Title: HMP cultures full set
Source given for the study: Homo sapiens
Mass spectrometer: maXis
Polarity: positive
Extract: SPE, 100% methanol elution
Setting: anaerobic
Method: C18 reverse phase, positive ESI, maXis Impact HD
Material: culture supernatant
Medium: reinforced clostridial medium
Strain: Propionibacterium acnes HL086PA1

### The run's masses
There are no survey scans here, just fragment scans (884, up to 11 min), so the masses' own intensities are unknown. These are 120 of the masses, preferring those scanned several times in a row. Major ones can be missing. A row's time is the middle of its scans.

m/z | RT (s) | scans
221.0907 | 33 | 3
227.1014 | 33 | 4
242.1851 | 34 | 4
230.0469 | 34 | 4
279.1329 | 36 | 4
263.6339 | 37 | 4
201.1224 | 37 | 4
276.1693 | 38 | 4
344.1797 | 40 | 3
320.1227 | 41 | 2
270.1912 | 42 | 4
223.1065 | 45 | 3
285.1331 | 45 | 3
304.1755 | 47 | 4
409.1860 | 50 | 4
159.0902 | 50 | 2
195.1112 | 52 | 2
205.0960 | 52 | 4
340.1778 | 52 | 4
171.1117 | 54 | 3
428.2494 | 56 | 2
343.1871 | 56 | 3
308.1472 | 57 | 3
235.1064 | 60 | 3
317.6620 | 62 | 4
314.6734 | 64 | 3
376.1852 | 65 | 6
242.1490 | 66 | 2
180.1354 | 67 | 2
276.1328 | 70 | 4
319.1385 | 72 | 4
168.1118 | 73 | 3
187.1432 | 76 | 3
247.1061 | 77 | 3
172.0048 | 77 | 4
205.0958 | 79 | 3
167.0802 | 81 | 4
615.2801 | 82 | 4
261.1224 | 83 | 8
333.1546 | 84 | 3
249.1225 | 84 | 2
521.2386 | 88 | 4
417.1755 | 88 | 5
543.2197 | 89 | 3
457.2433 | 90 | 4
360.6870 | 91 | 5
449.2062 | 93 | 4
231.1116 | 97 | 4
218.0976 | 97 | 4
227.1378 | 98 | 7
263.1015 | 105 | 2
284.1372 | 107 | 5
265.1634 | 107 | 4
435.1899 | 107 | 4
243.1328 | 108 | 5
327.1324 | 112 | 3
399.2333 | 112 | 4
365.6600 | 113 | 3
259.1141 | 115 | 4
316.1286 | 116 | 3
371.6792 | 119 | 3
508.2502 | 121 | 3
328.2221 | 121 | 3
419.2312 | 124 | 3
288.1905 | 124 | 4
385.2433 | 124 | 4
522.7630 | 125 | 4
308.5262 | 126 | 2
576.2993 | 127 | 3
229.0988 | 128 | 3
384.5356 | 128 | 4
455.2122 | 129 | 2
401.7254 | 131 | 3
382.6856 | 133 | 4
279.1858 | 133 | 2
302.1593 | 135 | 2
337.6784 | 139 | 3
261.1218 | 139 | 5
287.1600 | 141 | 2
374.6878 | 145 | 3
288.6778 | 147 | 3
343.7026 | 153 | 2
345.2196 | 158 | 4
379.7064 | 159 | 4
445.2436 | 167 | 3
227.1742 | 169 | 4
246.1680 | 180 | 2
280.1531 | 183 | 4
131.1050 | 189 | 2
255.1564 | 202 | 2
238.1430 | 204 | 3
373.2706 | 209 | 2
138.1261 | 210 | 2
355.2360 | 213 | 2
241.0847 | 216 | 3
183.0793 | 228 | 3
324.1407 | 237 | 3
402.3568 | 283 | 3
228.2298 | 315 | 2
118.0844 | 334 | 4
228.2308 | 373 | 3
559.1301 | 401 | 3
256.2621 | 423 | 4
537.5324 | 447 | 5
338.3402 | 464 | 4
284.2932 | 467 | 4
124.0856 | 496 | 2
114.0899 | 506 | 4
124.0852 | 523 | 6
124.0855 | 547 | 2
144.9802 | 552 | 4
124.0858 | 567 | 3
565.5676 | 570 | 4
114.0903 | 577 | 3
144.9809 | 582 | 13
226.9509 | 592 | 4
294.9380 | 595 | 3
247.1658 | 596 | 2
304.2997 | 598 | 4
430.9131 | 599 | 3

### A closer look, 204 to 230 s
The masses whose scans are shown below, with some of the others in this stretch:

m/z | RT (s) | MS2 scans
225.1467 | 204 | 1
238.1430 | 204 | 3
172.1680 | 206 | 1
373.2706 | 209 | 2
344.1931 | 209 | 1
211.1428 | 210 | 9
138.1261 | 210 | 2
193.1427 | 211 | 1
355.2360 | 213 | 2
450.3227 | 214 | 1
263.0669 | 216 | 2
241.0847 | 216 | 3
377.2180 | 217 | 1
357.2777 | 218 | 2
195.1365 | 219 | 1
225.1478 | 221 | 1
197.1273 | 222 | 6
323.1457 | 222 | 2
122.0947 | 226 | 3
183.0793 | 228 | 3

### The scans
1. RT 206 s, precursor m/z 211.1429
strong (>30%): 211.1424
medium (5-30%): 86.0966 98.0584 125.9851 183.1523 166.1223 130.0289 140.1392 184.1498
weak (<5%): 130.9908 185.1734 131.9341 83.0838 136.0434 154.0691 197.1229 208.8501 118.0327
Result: Ion formula C11H19N2O2+; adduct and structure open. This scan alone may not settle the call.

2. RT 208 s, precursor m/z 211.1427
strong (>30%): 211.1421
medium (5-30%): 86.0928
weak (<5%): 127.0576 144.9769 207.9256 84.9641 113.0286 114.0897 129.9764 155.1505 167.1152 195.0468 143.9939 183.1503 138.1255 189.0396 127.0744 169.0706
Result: Ion formula probably C11H19N2O2+.

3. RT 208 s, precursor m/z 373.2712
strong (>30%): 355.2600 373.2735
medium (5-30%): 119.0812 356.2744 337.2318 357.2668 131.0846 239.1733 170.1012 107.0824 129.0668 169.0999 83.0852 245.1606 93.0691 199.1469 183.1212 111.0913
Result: Ion formula C24H37O3+; adduct and structure open. This scan alone may not settle the call.
Peaks:
83.0852 = C6H11+
93.0691 = C7H9+
131.0846 = C10H11+
169.0999 = C13H13+
199.1469 = C15H19+
355.2600 = C24H35O2+
373.2735 = C24H37O3+ (precursor)

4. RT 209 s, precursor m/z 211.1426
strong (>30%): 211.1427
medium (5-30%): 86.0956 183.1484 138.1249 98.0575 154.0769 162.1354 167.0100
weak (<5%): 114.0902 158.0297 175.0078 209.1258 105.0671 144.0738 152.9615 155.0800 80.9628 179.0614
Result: Ion formula C11H19N2O2+; adduct and structure open. This scan alone may not settle the call.

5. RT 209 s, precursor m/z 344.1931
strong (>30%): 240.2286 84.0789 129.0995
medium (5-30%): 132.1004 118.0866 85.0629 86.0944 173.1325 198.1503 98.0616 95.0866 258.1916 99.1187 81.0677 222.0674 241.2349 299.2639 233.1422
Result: Mass differences fit C3H2O3 to 258.1916. By mass alone: 118.0866 C5H12NO2+, 84.0789 C5H10N+. Formula: undetermined. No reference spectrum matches.

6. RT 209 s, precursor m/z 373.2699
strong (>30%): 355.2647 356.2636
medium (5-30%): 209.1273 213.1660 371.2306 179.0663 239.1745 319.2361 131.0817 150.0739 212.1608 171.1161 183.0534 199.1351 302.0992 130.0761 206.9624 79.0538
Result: Mass differences fit 3 H2O to 319.2361. By mass alone: 171.1161 C13H15+, 79.0538 C6H7+. Formula: undetermined. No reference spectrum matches.

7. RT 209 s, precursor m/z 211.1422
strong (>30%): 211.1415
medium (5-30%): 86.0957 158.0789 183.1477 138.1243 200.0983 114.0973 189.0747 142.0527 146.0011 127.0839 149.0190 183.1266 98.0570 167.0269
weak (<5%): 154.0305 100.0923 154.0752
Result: Ion formula C11H19N2O2+; adduct and structure open. This scan alone may not settle the call.

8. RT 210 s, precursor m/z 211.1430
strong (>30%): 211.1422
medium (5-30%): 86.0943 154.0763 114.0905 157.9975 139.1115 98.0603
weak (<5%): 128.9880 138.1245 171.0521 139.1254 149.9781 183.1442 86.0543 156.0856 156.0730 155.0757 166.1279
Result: Ion formula probably C11H19N2O2+.

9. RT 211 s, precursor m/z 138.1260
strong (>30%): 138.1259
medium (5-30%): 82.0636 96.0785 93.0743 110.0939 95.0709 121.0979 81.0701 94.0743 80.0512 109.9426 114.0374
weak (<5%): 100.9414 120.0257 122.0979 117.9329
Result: Mass differences fit NH3 to 121.0979, C2H4 to 110.0939, C3H6 to 96.0785, C4H8 to 82.0636. By mass alone: 81.0701 C6H9+. Formula: undetermined. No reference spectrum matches.

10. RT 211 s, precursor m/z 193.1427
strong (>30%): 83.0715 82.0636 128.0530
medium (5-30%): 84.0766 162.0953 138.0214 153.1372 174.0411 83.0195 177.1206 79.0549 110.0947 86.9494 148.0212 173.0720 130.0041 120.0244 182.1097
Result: Formula: undetermined. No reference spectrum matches.

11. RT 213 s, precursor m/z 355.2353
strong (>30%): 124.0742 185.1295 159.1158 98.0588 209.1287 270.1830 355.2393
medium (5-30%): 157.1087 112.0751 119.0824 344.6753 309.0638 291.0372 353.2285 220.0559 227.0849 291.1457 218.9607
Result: C22H31N2O2+; most likely C22H30N2O2 as [M+H]+. No structure assigned. This scan alone may not settle the call.
Peaks:
98.0588 = C5H8NO+
112.0751 = C6H10NO+
124.0742 = C7H10NO+
159.1158 = C12H15+
270.1830 = C18H24NO+
355.2393 = C22H31N2O2+ (precursor)

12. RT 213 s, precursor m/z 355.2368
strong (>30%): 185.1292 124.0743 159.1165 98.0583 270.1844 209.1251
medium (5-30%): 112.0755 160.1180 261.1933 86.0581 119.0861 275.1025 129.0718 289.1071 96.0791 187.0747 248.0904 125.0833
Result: Ion formula probably C22H31N2O2+.
Peaks:
86.0581 = C4H8NO+
96.0791 = C6H10N+
98.0583 = C5H8NO+
112.0755 = C6H10NO+
124.0743 = C7H10NO+
159.1165 = C12H15+
187.0747 = C12H11O2+
261.1933 = C16H25N2O+
270.1844 = C18H24NO+

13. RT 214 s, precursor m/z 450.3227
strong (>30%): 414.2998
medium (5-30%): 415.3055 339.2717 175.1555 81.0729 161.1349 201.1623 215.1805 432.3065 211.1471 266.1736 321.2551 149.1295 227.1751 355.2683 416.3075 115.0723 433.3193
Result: C26H44NO5+; most likely C26H43NO5 as [M+H]+. No structure assigned. Likely class: Steroids and steroid derivatives.
Peaks:
201.1623 = C15H21+
211.1471 = C16H19+
266.1736 = C15H24NO3+
321.2551 = C24H33+
414.2998 = C26H40NO3+
432.3065 = C26H42NO4+

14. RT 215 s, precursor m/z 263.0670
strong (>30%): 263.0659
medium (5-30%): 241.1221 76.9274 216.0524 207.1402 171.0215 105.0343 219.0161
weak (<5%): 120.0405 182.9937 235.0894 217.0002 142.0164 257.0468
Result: Ion formula C15H12NaO3+; adduct and structure open. This ion alone may not settle the call.

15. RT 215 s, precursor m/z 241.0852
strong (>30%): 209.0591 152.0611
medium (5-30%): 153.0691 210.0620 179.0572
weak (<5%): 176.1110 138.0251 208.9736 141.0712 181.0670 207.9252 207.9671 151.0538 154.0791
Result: Ion formula C15H13O3+; adduct and structure open. This scan alone may not settle the call.
Possible structures for C15H12O3 [M+H]+ (probability):
Methyl 2-benzoylbenzoate, COC(=O)c1ccccc1C(=O)c1ccccc1: 0.47
none of these: 0.53
Peaks:
152.0611 = C12H8+•
153.0691 = C12H9+
209.0591 = C14H9O2+

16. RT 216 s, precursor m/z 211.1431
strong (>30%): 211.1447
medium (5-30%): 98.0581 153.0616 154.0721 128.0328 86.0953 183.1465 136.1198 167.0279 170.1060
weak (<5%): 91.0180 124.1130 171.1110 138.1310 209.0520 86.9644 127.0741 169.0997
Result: Mass differences fit CO to 183.1465. By mass alone: 86.0953 C5H12N+. Formula: undetermined. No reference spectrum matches.

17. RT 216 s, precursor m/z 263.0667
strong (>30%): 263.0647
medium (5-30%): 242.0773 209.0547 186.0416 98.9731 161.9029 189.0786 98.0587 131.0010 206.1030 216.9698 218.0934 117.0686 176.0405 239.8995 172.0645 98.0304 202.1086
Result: Ion formula C15H12NaO3+; adduct and structure open. This ion alone may not settle the call.

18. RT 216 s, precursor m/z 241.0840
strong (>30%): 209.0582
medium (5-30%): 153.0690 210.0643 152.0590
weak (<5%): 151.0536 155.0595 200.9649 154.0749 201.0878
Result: [M+H]+ of C15H12O3, probably Methyl 2-benzoylbenzoate, COC(=O)c1ccccc1C(=O)c1ccccc1. Likely class: Benzene and substituted derivatives.
Possible structures for C15H12O3 [M+H]+ (probability):
Methyl 2-benzoylbenzoate, COC(=O)c1ccccc1C(=O)c1ccccc1: 0.77
none of these: 0.23
Peaks:
153.0690 = C12H9+
209.0582 = C14H9O2+

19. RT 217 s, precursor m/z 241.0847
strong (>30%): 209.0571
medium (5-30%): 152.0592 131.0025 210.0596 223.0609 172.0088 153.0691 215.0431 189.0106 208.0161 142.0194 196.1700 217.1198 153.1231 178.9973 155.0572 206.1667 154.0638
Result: C15H13O3+; most likely C15H12O3 as [M+H]+. No structure assigned.
Possible structures for C15H12O3 [M+H]+ (probability):
Methyl 2-benzoylbenzoate, COC(=O)c1ccccc1C(=O)c1ccccc1: 0.36
none of these: 0.64
Peaks:
153.0691 = C12H9+
209.0571 = C14H9O2+

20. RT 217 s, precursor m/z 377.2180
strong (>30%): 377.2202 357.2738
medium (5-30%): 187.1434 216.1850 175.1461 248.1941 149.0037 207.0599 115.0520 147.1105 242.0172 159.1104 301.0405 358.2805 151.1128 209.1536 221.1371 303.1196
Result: Elutes with scan 11, and together they fit one molecule, C22H30N2O2, as [M+H]+ there and [M+Na]+ here. So this ion is probably C22H30N2NaO2+.

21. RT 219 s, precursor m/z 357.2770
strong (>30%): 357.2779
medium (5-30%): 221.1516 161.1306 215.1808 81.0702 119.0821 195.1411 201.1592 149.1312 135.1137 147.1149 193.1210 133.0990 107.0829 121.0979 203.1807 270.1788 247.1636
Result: Ion formula probably C24H37O2+.

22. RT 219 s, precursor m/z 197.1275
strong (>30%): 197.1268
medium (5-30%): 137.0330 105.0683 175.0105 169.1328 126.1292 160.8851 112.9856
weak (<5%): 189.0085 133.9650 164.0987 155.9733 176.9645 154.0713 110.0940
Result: Ion formula probably C10H17N2O2+. This scan alone may not settle the call.

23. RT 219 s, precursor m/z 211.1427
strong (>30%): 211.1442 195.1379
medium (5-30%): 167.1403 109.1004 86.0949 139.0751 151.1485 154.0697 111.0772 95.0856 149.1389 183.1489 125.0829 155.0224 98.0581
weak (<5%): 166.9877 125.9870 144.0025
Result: Ion formula probably C11H19N2O2+. This scan alone may not settle the call.

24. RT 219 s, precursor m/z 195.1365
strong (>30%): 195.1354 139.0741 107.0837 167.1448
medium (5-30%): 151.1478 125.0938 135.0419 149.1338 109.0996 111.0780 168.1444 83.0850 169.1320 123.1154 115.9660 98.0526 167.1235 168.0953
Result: Ion formula C12H19O2+; adduct and structure open. This scan alone may not settle the call.

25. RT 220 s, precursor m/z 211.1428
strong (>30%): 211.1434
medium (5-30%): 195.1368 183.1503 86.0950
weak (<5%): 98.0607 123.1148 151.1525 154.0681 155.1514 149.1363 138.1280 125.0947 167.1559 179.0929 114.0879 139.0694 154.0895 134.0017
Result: Ion formula C11H19N2O2+; adduct and structure open. This scan alone may not settle the call.

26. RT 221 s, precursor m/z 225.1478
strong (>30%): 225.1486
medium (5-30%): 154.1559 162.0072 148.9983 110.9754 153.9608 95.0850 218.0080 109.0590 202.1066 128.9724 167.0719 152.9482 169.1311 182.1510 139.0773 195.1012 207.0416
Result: Ion formula probably C13H21O3+. This scan alone may not settle the call.

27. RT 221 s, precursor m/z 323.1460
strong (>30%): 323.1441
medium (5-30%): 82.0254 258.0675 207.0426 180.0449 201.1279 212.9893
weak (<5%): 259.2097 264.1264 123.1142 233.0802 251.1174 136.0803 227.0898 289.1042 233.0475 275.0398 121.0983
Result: Ion formula probably C15H24NaO6+. This ion alone may not settle the call.

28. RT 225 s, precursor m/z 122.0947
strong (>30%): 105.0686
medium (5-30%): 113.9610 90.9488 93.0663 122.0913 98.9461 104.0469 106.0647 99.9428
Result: Mass differences fit NH3 to 105.0686. By mass alone: 106.0647 C7H8N+, 105.0686 C8H9+. Formula: undetermined. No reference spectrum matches.

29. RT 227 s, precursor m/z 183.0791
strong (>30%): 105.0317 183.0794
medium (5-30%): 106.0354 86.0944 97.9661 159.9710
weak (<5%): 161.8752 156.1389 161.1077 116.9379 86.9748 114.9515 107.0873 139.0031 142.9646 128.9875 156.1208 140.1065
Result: [M+H]+ of C13H10O, probably Benzophenone, O=C(c1ccccc1)c1ccccc1. Likely class: Benzene and substituted derivatives. This scan alone may not settle the call.
Possible structures for C13H10O [M+H]+ (probability):
Benzophenone, O=C(c1ccccc1)c1ccccc1: 0.83
none of these: 0.17
Peaks:
105.0317 = C7H5O+ benzoyl
183.0794 = C13H11O+ (precursor)

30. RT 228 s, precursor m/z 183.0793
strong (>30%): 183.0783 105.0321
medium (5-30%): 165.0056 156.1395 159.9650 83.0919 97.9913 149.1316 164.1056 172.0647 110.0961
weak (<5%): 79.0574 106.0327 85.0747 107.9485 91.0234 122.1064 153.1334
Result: [M+H]+ of C13H10O, probably Benzophenone, O=C(c1ccccc1)c1ccccc1. Likely class: Benzene and substituted derivatives. This scan alone may not settle the call.
Possible structures for C13H10O [M+H]+ (probability):
Benzophenone, O=C(c1ccccc1)c1ccccc1: 0.84
none of these: 0.16
Peaks:
105.0321 = C7H5O+ benzoyl
183.0783 = C13H11O+ (precursor)

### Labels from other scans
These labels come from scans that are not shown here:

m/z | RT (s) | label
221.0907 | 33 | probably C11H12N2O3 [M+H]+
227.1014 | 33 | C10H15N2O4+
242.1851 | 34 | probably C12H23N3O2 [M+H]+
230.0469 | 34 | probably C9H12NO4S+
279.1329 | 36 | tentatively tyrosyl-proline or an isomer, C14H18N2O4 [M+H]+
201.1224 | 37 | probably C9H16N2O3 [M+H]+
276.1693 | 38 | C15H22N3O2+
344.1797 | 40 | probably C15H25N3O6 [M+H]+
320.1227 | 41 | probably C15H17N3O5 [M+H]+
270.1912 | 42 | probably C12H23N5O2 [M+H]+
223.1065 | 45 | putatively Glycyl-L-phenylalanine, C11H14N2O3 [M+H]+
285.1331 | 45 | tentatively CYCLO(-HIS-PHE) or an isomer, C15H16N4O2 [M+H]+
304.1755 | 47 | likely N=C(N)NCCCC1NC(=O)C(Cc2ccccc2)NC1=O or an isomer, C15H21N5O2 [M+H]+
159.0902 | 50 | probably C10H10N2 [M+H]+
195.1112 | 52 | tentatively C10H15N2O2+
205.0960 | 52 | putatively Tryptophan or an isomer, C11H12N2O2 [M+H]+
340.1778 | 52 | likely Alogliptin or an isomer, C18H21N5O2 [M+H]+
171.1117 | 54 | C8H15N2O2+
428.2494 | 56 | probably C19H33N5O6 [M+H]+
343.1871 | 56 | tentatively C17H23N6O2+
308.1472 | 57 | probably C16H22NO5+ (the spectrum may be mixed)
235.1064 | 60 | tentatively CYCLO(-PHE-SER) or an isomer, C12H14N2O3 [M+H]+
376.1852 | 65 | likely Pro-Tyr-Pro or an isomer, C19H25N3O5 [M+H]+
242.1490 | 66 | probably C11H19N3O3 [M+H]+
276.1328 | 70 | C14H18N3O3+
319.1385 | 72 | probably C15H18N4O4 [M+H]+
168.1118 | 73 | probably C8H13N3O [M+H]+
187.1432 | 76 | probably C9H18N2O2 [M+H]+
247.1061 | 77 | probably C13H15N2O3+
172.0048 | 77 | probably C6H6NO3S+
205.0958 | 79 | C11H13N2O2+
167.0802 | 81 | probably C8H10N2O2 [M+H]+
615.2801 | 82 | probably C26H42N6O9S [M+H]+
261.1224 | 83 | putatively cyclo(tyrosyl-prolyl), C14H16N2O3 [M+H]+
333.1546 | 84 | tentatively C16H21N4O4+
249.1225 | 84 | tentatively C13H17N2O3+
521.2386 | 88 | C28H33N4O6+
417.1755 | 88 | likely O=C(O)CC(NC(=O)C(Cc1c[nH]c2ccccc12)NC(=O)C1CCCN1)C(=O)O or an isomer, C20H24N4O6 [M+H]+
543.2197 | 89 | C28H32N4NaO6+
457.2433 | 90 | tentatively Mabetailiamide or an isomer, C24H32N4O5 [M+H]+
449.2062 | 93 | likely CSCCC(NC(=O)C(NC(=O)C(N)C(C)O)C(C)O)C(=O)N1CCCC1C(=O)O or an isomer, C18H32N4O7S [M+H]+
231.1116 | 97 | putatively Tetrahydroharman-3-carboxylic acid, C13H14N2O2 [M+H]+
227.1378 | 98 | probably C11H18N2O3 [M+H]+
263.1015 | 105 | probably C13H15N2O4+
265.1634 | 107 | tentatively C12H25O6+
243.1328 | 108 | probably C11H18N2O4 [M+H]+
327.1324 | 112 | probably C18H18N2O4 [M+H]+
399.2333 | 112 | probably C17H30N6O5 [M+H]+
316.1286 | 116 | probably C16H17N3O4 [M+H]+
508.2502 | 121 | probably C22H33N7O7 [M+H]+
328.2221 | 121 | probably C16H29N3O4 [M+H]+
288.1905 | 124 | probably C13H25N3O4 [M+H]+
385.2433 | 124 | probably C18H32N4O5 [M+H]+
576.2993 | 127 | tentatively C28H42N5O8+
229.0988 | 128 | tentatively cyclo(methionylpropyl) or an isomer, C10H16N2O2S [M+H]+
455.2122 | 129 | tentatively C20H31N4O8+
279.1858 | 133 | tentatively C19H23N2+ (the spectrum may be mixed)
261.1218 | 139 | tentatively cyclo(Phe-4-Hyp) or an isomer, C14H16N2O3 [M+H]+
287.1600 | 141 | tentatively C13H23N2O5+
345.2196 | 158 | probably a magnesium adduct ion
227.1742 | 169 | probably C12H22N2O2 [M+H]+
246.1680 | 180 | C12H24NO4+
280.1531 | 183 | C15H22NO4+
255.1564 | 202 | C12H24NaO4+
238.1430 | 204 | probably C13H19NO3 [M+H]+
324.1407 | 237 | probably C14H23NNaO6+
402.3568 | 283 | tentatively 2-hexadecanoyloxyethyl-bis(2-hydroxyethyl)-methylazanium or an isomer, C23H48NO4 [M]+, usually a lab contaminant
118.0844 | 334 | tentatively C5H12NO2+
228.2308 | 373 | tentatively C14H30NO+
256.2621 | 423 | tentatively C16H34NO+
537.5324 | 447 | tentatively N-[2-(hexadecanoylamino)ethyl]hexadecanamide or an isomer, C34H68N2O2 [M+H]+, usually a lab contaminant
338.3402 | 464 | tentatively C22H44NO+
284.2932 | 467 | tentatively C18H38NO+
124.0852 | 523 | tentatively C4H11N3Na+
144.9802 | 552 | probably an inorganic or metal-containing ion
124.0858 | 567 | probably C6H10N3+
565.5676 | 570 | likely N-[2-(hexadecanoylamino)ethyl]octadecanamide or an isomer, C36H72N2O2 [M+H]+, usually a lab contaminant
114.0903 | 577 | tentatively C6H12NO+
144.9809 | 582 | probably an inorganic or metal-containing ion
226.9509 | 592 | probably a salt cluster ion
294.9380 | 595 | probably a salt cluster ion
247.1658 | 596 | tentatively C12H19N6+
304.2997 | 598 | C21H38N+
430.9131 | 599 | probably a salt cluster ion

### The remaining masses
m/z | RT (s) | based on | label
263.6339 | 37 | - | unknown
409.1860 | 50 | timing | probably [2M+H]+ of the molecule that gives 205.0960 (putatively Tryptophan or an isomer)
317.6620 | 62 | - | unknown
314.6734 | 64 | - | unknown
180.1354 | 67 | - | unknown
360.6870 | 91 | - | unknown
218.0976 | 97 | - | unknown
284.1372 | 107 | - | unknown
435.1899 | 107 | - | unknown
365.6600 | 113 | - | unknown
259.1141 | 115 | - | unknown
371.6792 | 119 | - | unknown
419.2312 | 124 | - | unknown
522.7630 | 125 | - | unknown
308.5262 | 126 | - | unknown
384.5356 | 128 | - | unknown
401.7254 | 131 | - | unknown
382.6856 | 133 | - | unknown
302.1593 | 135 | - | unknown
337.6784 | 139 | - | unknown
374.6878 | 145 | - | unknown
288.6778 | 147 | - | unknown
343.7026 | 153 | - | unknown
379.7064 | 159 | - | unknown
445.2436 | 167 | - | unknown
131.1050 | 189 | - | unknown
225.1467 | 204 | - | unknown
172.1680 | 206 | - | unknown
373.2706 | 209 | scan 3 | probably C24H37O3+
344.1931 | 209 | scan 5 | unknown
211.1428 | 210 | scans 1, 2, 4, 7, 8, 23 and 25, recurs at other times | probably C11H19N2O2+ (perhaps background, or a peak's tail)
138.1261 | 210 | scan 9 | unknown
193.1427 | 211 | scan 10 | unknown
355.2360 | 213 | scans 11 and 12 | probably C22H30N2O2 [M+H]+
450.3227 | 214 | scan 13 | probably C26H43NO5 [M+H]+
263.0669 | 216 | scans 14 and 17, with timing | probably [M+Na]+ of the molecule that gives 241.0847 (likely Methyl 2-benzoylbenzoate), usually a lab contaminant
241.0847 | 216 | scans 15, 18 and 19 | likely Methyl 2-benzoylbenzoate, C15H12O3 [M+H]+, usually a lab contaminant
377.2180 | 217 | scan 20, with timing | probably [M+Na]+ of the molecule that gives 355.2360 (C22H30N2O2)
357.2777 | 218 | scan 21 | tentatively C24H37O2+
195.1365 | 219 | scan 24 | probably C12H19O2+
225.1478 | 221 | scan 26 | tentatively C13H21O3+
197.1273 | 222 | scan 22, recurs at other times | tentatively C10H17N2O2+ (perhaps background, or a peak's tail)
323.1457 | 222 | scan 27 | tentatively C15H24NaO6+
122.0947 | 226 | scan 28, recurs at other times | unknown (perhaps background, or a peak's tail)
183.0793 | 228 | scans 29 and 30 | likely Benzophenone, C13H10O [M+H]+, usually a lab contaminant
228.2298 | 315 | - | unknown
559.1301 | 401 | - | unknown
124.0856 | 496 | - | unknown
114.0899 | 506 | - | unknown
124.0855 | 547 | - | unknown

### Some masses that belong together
- At 52 s, 2 masses probably come from one molecule, putatively Tryptophan or an isomer (C11H12N2O2): 205.0960 [M+H]+ and 409.1860 [2M+H]+.
- At 213 s, 2 masses probably come from one molecule, C22H30N2O2: 355.2360 [M+H]+ and 377.2180 [M+Na]+.
- At 216 s, 2 masses probably come from one molecule, likely Methyl 2-benzoylbenzoate (C15H12O3), usually a lab contaminant: 241.0847 [M+H]+ and 263.0669 [M+Na]+.